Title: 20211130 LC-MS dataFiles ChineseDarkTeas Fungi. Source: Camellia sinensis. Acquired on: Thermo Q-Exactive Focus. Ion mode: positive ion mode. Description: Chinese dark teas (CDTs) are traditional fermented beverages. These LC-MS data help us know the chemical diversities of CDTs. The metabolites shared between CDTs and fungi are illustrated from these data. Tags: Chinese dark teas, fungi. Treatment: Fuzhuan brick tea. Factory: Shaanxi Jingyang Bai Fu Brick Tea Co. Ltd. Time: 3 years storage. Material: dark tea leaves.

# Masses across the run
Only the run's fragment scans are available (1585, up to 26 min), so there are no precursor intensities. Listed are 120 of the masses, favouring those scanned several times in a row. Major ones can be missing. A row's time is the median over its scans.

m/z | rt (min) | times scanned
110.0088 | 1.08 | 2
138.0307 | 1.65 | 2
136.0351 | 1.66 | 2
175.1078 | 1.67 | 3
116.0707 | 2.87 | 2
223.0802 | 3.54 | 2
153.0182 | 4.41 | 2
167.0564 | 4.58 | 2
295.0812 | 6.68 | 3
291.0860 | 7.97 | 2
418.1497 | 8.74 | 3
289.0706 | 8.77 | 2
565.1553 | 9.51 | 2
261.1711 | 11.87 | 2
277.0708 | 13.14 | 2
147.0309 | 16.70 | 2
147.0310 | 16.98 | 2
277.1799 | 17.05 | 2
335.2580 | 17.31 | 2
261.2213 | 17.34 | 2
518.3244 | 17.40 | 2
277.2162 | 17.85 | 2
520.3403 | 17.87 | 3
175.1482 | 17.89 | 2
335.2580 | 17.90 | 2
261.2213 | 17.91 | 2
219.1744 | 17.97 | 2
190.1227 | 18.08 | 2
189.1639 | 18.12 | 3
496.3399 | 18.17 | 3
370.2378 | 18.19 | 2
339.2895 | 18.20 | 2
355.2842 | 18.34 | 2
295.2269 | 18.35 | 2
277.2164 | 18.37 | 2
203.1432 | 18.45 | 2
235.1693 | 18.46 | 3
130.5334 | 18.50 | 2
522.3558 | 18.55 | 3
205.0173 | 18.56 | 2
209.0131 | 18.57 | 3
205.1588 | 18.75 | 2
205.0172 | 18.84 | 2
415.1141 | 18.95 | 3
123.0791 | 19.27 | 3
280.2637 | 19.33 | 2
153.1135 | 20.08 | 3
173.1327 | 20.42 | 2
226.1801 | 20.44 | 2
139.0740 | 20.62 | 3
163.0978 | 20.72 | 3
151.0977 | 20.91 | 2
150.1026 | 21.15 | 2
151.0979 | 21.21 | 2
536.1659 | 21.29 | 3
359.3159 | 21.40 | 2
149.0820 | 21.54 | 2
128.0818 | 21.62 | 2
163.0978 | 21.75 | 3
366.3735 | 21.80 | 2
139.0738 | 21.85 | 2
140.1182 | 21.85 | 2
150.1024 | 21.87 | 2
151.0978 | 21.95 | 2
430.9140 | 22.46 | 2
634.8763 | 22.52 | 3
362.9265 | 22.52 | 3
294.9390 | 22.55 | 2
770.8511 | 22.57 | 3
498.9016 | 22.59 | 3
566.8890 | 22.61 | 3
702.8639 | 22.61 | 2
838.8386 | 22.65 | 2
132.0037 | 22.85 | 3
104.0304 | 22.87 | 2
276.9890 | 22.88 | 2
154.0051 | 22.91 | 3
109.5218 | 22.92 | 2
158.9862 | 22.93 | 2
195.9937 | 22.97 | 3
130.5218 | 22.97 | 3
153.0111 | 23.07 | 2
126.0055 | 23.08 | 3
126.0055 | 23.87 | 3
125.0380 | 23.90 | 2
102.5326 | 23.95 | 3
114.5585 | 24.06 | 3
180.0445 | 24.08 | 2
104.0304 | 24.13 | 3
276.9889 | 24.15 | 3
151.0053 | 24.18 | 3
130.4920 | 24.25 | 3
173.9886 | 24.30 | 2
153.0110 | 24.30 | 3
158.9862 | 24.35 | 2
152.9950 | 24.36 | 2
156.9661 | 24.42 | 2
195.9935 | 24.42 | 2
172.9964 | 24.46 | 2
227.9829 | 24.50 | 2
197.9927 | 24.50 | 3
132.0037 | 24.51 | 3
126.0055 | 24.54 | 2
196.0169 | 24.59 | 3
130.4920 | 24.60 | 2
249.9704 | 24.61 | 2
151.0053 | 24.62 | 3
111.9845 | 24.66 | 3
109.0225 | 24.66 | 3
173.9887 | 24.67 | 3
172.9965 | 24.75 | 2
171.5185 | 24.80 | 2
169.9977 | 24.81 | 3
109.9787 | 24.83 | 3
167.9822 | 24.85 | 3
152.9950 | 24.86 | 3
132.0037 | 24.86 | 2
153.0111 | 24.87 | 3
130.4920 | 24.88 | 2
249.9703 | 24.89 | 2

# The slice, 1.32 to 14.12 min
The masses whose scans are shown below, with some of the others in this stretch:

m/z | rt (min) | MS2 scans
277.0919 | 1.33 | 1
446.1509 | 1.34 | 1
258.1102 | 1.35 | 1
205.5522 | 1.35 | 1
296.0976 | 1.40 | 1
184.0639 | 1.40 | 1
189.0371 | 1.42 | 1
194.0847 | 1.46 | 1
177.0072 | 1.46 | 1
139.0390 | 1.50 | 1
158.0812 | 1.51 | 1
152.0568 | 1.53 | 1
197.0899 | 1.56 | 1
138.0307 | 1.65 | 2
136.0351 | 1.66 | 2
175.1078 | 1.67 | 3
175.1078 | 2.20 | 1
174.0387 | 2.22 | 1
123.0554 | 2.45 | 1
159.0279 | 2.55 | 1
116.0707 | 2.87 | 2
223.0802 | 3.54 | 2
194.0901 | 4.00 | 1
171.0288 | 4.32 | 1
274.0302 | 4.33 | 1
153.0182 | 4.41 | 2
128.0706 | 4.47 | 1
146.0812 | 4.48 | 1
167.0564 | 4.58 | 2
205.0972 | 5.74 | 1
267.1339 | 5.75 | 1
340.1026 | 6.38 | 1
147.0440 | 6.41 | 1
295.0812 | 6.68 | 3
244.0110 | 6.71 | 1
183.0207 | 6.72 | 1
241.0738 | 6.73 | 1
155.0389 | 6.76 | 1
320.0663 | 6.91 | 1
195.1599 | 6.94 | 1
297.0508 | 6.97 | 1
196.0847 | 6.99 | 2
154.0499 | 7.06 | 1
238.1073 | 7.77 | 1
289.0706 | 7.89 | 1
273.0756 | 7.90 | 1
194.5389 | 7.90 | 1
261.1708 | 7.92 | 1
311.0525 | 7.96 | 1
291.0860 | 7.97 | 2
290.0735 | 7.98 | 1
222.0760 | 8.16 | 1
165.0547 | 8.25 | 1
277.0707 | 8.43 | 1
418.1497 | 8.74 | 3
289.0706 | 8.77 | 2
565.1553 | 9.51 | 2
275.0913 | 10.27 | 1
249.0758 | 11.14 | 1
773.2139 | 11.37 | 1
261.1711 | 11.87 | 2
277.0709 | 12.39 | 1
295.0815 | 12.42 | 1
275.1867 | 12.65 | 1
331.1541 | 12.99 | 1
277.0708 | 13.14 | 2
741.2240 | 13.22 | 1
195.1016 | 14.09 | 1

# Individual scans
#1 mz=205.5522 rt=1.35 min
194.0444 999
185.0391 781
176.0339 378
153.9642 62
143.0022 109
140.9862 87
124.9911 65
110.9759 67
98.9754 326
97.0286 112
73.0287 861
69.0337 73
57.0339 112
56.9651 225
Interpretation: No annotation.

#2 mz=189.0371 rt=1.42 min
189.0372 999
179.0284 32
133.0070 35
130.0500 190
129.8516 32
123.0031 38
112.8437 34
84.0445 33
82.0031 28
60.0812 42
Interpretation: Fragments with one fitting formula: 84.0445 C4H6NO+.

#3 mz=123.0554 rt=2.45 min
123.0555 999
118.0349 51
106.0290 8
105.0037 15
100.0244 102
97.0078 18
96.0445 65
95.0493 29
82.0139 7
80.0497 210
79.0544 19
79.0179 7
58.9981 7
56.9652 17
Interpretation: [M+H]+ of C6H6N2O, probably Nicotinamide, NC(=O)c1cccnc1. (p = 0.88). Likely class: Pyridines and derivatives.
Peak assignments:
- 123.0555 C6H7N2O+ precursor
- 96.0445 C5H6NO+
- 80.0497 C5H6N+
Candidates for C6H6N2O [M+H]+, with the chance of each:
- 0.88 Nicotinamide, NC(=O)c1cccnc1
- 0.04 Isonicotinamide, NC(=O)c1ccncc1
- 0.08 not listed

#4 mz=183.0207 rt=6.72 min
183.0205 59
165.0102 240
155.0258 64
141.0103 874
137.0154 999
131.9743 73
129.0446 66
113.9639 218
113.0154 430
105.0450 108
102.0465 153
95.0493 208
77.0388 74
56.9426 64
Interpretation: The ion is C9H8ClO2+. (p = 0.99).
Peak assignments:
- 183.0205 C9H8ClO2+ precursor
- 165.0102 C9H6ClO+
- 155.0258 C8H8ClO+
- 141.0103 C7H6ClO+
- 137.0154 C8H6Cl+
- 113.0154 C6H6Cl+
- 102.0465 C8H6+•
- 95.0493 C6H7O+
- 77.0388 C6H5+

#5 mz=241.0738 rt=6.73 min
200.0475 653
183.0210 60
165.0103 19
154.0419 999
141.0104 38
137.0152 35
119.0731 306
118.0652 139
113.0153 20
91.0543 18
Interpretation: The ion is C11H14ClN2O2+. (p = 0.99). Likely class: Carboxylic acids and derivatives.
Peak assignments:
- 200.0475 C9H11ClNO2+
- 183.0210 C9H8ClO2+
- 154.0419 C8H9ClN+
- 119.0731 C8H9N+•
- 118.0652 C8H8N+

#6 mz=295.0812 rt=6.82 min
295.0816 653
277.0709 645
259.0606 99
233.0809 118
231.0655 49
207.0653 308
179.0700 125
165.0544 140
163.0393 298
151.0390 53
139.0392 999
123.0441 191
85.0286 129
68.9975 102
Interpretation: Ion C14H15O7+, likely [M+H]+ of C14H14O7; structure open. (p = 0.92).
Peak assignments:
- 295.0816 C14H15O7+ precursor
- 277.0709 C14H13O6+
- 259.0606 C14H11O5+
- 233.0809 C13H13O4+
- 231.0655 C13H11O4+
- 207.0653 C11H11O4+
- 179.0700 C10H11O3+
- 165.0544 C9H9O3+
- 163.0393 C9H7O3+
- 151.0390 C8H7O3+
- 139.0392 C7H7O3+
- 123.0441 C7H7O2+
- 85.0286 C4H5O2+
- 68.9975 C3HO2+

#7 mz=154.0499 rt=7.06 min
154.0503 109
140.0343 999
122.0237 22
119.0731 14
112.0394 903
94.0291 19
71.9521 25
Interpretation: The ion is C7H8NO3+. (p = 1.00).
Peak assignments:
- 154.0503 C7H8NO3+ precursor
- 140.0343 C6H6NO3+
- 112.0394 C5H6NO2+

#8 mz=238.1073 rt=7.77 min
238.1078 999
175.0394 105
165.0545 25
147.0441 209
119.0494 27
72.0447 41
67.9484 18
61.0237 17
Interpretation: The ion is C12H16NO4+. (p = 0.99).
Peak assignments:
- 238.1078 C12H16NO4+ precursor
- 175.0394 C10H7O3+
- 165.0545 C9H9O3+
- 147.0441 C9H7O2+
- 119.0494 C8H7O+
- 72.0447 C3H6NO+

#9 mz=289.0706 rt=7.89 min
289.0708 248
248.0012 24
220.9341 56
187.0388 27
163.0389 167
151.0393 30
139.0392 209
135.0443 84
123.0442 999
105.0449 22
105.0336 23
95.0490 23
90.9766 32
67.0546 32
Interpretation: Ion C15H13O6+, likely [M+H]+ of C15H12O6; structure open. (p = 0.97).
Peak assignments:
- 289.0708 C15H13O6+ precursor
- 163.0389 C9H7O3+
- 139.0392 C7H7O3+
- 135.0443 C8H7O2+
- 123.0442 C7H7O2+
Candidates, with the chance of each:
- 0.11 O=C1Cc2c(O)cc(O)cc2OC1c1ccc(O)c(O)c1 as [M+H]+
- 0.06 Leucocyanidin, Oc1cc(O)c2c(c1)OC(c1ccc(O)c(O)c1)C(O)C2O as [M+H-H2O]+
- 0.83 not listed

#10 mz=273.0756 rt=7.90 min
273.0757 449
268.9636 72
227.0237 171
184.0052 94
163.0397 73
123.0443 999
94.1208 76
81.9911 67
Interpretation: The ion is C15H13O5+. (p = 0.94).
Peak assignments:
- 273.0757 C15H13O5+ precursor
- 163.0397 C9H7O3+
- 123.0443 C7H7O2+

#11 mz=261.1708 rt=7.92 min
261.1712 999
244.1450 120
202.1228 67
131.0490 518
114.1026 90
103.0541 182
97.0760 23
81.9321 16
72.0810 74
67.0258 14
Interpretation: Ion C14H21N4O+, likely [M+H]+ of C14H20N4O; structure open. (p = 0.99).
Peak assignments:
- 261.1712 C14H21N4O+ precursor
- 244.1450 C14H18N3O+
- 202.1228 C13H16NO+
- 131.0490 C9H7O+
- 114.1026 C5H12N3+
- 103.0541 C8H7+
- 97.0760 C5H9N2+
- 72.0810 C4H10N+
Candidates for C14H20N4O [M+H]+, with the chance of each:
- 0.23 N-[4-(diaminomethylideneamino)butyl]-3-phenylprop-2-enamide, N=C(N)NCCCCNC(=O)C=Cc1ccccc1 (in silico)
- 0.77 not listed

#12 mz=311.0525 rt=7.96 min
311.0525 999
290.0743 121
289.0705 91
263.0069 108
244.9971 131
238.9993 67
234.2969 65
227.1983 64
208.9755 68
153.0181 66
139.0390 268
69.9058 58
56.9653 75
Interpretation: Elutes with scan 9, and the two masses fit one molecule, C15H12O6, as [M+H]+ there and [M+Na]+ here. So this ion is probably C15H12NaO6+.

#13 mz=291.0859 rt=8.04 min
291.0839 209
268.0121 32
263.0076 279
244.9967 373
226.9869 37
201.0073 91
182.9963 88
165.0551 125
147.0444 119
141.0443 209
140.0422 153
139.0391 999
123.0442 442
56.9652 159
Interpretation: [M+H]+ of C15H14O6, probably epicatechin, Oc1cc(O)c2c(c1)OC(c1ccc(O)c(O)c1)C(O)C2. (p = 0.74).
Peak assignments:
- 291.0839 C15H15O6+ precursor
- 165.0551 C9H9O3+
- 147.0444 C9H7O2+
- 139.0391 C7H7O3+
- 123.0442 C7H7O2+
Candidates for C15H14O6 [M+H]+, with the chance of each:
- 0.74 epicatechin, Oc1cc(O)c2c(c1)OC(c1ccc(O)c(O)c1)C(O)C2
- 0.08 Oc1cc(O)c(CC2OC2c2ccc(O)c(O)c2)c(O)c1
- 0.18 not listed

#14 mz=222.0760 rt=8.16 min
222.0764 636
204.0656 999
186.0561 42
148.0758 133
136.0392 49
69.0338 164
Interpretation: Ion C11H12NO4+, likely [M+H]+ of C11H11NO4; structure open. (p = 0.95).
Peak assignments:
- 222.0764 C11H12NO4+ precursor
- 204.0656 C11H10NO3+
- 186.0561 C11H8NO2+
- 148.0758 C9H10NO+
- 136.0392 C7H6NO2+
- 69.0338 C4H5O+
Candidates for C11H11NO4 [M+H]+, with the chance of each:
- 0.16 2-hydroxy-5-(2-methylprop-2-enoylamino)benzoic acid, C=C(C)C(=O)Nc1ccc(O)c(C(=O)O)c1
- 0.05 O=C1CCCNc2cc(C(=O)O)ccc2O1
- 0.04 5-[[(E)-but-2-enoyl]amino]-2-hydroxybenzoic acid, CC=CC(=O)Nc1ccc(O)c(C(=O)O)c1
- 0.75 not listed

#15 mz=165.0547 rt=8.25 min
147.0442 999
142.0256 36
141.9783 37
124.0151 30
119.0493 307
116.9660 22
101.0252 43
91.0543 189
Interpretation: The ion is C9H9O3+. (p = 1.00).
Peak assignments:
- 147.0442 C9H7O2+
- 119.0493 C8H7O+
- 91.0543 C7H7+

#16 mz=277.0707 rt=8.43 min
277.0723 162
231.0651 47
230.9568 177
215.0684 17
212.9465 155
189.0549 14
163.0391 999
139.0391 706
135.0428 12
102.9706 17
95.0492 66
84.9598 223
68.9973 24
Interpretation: The ion is C14H13O6+. (p = 1.00).
Peak assignments:
- 277.0723 C14H13O6+ precursor
- 231.0651 C13H11O4+
- 163.0391 C9H7O3+
- 139.0391 C7H7O3+
- 95.0492 C6H7O+

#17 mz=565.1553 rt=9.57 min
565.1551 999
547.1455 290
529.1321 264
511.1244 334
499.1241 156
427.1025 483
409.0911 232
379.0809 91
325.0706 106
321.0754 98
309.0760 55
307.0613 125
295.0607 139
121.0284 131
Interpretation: Isoschaftoside, O=c1cc(-c2ccc(O)cc2)oc2c(C3OC(CO)C(O)C(O)C3O)c(O)c(C3OCC(O)C(O)C3O)c(O)c12 or a close isomer (C26H28O14, [M+H]+). (p = 1.00).
Peak assignments:
- 565.1551 C26H29O14+ precursor
- 547.1455 C26H27O13+
- 511.1244 C26H23O11+
- 499.1241 C25H23O11+
- 427.1025 C22H19O9+
- 325.0706 C18H13O6+
- 321.0754 C19H13O5+
- 309.0760 C18H13O5+
- 307.0613 C18H11O5+
- 295.0607 C17H11O5+
- 121.0284 C7H5O2+

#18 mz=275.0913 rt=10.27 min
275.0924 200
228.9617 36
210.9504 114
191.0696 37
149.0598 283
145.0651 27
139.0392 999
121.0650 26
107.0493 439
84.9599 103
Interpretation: Tentative: Afzelechin (C15H14O5, [M+H]+), Oc1ccc(C2Oc3cc(O)cc(O)c3CC2O)cc1, or a close isomer.
Peak assignments:
- 275.0924 C15H15O5+ precursor
- 191.0696 C11H11O3+
- 149.0598 C9H9O2+
- 145.0651 C10H9O+
- 139.0392 C7H7O3+
- 121.0650 C8H9O+
- 107.0493 C7H7O+

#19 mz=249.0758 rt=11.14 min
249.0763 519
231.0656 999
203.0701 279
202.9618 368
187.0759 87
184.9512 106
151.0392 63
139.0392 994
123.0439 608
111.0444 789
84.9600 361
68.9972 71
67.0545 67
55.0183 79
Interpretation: Ion C13H13O5+, likely [M+H]+ of C13H12O5; structure open. (p = 0.99).
Peak assignments:
- 249.0763 C13H13O5+ precursor
- 231.0656 C13H11O4+
- 203.0701 C12H11O3+
- 187.0759 C12H11O2+
- 151.0392 C8H7O3+
- 139.0392 C7H7O3+
- 123.0439 C7H7O2+
- 111.0444 C6H7O2+
- 68.9972 C3HO2+
- 67.0545 C5H7+
- 55.0183 C3H3O+
Candidates for C13H12O5 [M+H]+, with the chance of each:
- 0.35 xanthocerin, CC1=CC(=O)OC2Cc3c(O)cc(O)cc3OC12
- 0.65 not listed

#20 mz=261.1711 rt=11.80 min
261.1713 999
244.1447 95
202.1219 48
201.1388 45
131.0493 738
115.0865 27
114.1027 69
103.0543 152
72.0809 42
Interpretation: Ion C14H21N4O+, likely [M+H]+ of C14H20N4O; structure open. (p = 0.99).
Peak assignments:
- 261.1713 C14H21N4O+ precursor
- 244.1447 C14H18N3O+
- 201.1388 C13H17N2+
- 131.0493 C9H7O+
- 114.1027 C5H12N3+
- 103.0543 C8H7+
- 72.0809 C4H10N+
Candidates for C14H20N4O [M+H]+, with the chance of each:
- 0.23 N-[4-(diaminomethylideneamino)butyl]-3-phenylprop-2-enamide, N=C(N)NCCCCNC(=O)C=Cc1ccccc1 (in silico)
- 0.77 not listed

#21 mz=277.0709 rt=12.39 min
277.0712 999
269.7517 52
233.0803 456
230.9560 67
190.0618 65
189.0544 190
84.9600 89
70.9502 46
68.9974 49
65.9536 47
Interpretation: Tentative composition C14H13O6+. (p = 0.89).
Peak assignments:
- 277.0712 C14H13O6+ precursor
- 233.0803 C13H13O4+
- 190.0618 C11H10O3+•
- 189.0544 C11H9O3+
- 68.9974 C3HO2+

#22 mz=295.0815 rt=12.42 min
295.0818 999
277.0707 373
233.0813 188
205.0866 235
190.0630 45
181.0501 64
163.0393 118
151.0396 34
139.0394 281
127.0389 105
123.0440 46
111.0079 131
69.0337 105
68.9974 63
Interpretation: Ion C14H15O7+, likely [M+H]+ of C14H14O7; structure open. (p = 0.82).
Peak assignments:
- 295.0818 C14H15O7+ precursor
- 277.0707 C14H13O6+
- 233.0813 C13H13O4+
- 205.0866 C12H13O3+
- 190.0630 C11H10O3+•
- 181.0501 C9H9O4+
- 163.0393 C9H7O3+
- 151.0396 C8H7O3+
- 139.0394 C7H7O3+
- 127.0389 C6H7O3+
- 123.0440 C7H7O2+
- 111.0079 C5H3O3+
- 69.0337 C4H5O+
- 68.9974 C3HO2+

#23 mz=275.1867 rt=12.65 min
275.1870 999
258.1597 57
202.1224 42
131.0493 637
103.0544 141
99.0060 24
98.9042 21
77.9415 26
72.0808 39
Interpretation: Ion C15H23N4O+, likely [M+H]+ of C15H22N4O; structure open. (p = 0.97).
Peak assignments:
- 275.1870 C15H23N4O+ precursor
- 258.1597 C15H20N3O+
- 202.1224 C13H16NO+
- 131.0493 C9H7O+
- 103.0544 C8H7+
- 72.0808 C4H10N+
Candidates for C15H22N4O [M+H]+, with the chance of each:
- 0.18 CNC(=N)NCCCCNC(=O)C=Cc1ccccc1 (in silico)
- 0.82 not listed

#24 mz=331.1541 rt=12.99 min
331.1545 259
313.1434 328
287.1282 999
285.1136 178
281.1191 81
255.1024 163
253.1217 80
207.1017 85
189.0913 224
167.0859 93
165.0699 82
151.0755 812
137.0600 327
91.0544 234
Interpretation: The ion is C19H23O5+. (p = 1.00).
Peak assignments:
- 331.1545 C19H23O5+ precursor
- 313.1434 C19H21O4+
- 287.1282 C17H19O4+
- 255.1024 C16H15O3+
- 207.1017 C12H15O3+
- 189.0913 C12H13O2+
- 167.0859 C13H11+
- 165.0699 C13H9+
- 151.0755 C9H11O2+
- 137.0600 C8H9O2+
- 91.0544 C7H7+
Candidates for C19H22O5 [M+H]+, with the chance of each:
- 0.08 Tetrahydrosappanone A Trimethyl Ether, COc1ccc2c(c1)OCC(Cc1ccc(OC)c(OC)c1)C2O
- 0.07 COc1cc(C2Cc3cc(CCCO)cc(OC)c3O2)ccc1O (in silico)
- 0.04 Fragransol B, COc1cc(C2Oc3c(OC)cc(CCO)cc3C2C)ccc1O
- 0.81 not listed

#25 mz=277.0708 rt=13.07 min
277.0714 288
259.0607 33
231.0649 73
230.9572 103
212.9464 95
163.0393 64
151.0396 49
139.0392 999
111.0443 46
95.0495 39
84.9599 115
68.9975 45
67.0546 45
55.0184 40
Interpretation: [M+H]+ of teadenol A (C14H12O6); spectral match. C=C1C=C(C(=O)O)OC2Cc3c(O)cc(O)cc3OC12.
Peak assignments:
- 277.0714 C14H13O6+ precursor
- 259.0607 C14H11O5+
- 231.0649 C13H11O4+
- 163.0393 C9H7O3+
- 151.0396 C8H7O3+
- 139.0392 C7H7O3+
- 111.0443 C6H7O2+
- 95.0495 C6H7O+
- 68.9975 C3HO2+
- 67.0546 C5H7+
- 55.0184 C3H3O+

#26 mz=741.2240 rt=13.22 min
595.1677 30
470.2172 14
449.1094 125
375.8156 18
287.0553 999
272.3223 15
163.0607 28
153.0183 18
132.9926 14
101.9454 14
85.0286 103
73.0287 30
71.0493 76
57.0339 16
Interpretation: Ion C33H41O19+, likely [M+H]+ of C33H40O19; structure open. (p = 0.96). Likely class: Flavonoids.
Peak assignments:
- 449.1094 C21H21O11+
- 287.0553 C15H11O6+
- 85.0286 C4H5O2+
- 71.0493 C4H7O+
Candidates for C33H40O19 [M+H]+, with the chance of each:
- 0.16 Kaempferol-3-Glucoside-2''-Rhamnoside-7-Rhamnoside, CC1OC(Oc2cc(O)c3c(=O)c(OC4OC(CO)C(O)C(O)C4OC4OC(C)C(O)C(O)C4O)c(-c4ccc(O)cc4)oc3c2)C(O)C(O)C1O
- 0.10 CC1OC(Oc2cc(O)c3c(=O)c(OC4OC(C)C(O)C(O)C4OC4OC(CO)C(O)C(O)C4O)c(-c4ccc(O)cc4)oc3c2)C(O)C(O)C1O
- 0.09 CC1OC(Oc2c(-c3ccc(O)cc3)oc3cc(OC4OC(CO)C(O)C(O)C4OC4OC(C)C(O)C(O)C4O)cc(O)c3c2=O)C(O)C(O)C1O
- 0.08 CC1OC(Oc2cc(O)c3c(=O)c(OC4OC(C)C(OC5OC(CO)C(O)C(O)C5O)C(O)C4O)c(-c4ccc(O)cc4)oc3c2)C(O)C(O)C1O
- 0.57 not listed

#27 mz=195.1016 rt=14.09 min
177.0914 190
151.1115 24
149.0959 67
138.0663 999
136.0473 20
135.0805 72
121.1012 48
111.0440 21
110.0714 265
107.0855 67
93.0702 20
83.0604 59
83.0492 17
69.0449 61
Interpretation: Tentative composition C11H15O3+.

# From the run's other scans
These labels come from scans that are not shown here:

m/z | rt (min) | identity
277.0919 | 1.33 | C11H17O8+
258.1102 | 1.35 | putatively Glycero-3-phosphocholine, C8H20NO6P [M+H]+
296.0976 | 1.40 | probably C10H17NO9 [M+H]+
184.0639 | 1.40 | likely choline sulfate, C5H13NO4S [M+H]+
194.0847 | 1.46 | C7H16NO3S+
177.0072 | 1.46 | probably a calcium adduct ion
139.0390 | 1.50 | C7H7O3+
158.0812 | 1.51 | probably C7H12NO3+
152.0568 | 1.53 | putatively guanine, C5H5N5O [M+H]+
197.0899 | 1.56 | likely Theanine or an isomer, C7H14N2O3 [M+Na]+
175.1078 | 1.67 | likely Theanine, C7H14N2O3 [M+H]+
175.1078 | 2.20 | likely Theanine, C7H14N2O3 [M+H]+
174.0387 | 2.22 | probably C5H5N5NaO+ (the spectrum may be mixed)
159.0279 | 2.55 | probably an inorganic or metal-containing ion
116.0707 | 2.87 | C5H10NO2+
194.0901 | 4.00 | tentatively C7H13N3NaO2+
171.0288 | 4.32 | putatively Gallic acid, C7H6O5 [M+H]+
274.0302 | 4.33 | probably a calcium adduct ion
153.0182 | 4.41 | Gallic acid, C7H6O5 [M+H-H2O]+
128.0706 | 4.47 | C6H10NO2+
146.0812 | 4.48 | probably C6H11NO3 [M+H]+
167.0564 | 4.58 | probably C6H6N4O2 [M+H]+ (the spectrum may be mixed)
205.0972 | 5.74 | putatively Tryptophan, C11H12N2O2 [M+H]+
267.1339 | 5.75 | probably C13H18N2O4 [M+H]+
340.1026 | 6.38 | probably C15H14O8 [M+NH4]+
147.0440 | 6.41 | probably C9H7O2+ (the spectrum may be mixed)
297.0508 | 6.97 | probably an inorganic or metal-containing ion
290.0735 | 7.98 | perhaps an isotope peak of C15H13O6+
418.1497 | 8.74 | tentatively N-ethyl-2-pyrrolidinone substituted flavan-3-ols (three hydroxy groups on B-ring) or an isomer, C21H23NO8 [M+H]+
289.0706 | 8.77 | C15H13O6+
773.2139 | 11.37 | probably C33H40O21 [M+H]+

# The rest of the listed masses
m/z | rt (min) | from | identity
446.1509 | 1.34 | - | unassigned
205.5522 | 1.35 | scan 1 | unassigned
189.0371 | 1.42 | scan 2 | unassigned
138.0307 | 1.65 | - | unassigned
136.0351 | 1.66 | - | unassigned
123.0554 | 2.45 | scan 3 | likely Nicotinamide, C6H6N2O [M+H]+
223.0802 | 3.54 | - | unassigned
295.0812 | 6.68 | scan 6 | probably C14H14O7 [M+H]+
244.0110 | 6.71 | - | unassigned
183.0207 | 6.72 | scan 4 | C9H8ClO2+
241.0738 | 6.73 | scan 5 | C11H14ClN2O2+
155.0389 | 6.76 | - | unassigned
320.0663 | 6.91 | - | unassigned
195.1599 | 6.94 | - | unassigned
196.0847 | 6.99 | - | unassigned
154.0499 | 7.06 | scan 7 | C7H8NO3+
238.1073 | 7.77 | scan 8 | C12H16NO4+
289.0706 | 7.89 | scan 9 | probably C15H12O6 [M+H]+
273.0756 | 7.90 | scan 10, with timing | probably [M+H-H2O]+ of the molecule that gives 291.0860 (likely epicatechin)
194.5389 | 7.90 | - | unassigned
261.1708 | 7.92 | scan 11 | probably C14H20N4O [M+H]+
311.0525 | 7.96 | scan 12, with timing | probably [M+Na]+ of the molecule that gives 289.0706 (C15H12O6)
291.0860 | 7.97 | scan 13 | likely epicatechin, C15H14O6 [M+H]+
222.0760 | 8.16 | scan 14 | probably C11H11NO4 [M+H]+
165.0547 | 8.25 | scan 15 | C9H9O3+
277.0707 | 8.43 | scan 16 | C14H13O6+
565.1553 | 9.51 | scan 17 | Isoschaftoside or an isomer, C26H28O14 [M+H]+
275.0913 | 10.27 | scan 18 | tentatively Afzelechin or an isomer, C15H14O5 [M+H]+
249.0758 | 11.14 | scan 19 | probably C13H12O5 [M+H]+
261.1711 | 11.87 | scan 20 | probably C14H20N4O [M+H]+
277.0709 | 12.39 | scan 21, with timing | probably [M+H-H2O]+ of the molecule that gives 295.0815 (C14H14O7)
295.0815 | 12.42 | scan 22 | probably C14H14O7 [M+H]+
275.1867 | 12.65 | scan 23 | probably C15H22N4O [M+H]+
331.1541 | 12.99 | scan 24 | C19H23O5+
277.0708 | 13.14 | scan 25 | putatively teadenol A, C14H12O6 [M+H]+
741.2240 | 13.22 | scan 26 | probably C33H40O19 [M+H]+
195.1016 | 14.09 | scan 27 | tentatively C11H15O3+

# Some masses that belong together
- At 7.89 min, 2 masses probably come from one molecule, C15H12O6: 289.0706 [M+H]+ and 311.0525 [M+Na]+.
- At 7.97 min, 2 masses probably come from one molecule, likely epicatechin (C15H14O6): 291.0860 [M+H]+ and 273.0756 [M+H-H2O]+.
- At 12.42 min, 2 masses probably come from one molecule, C14H14O7: 295.0815 [M+H]+ and 277.0709 [M+H-H2O]+.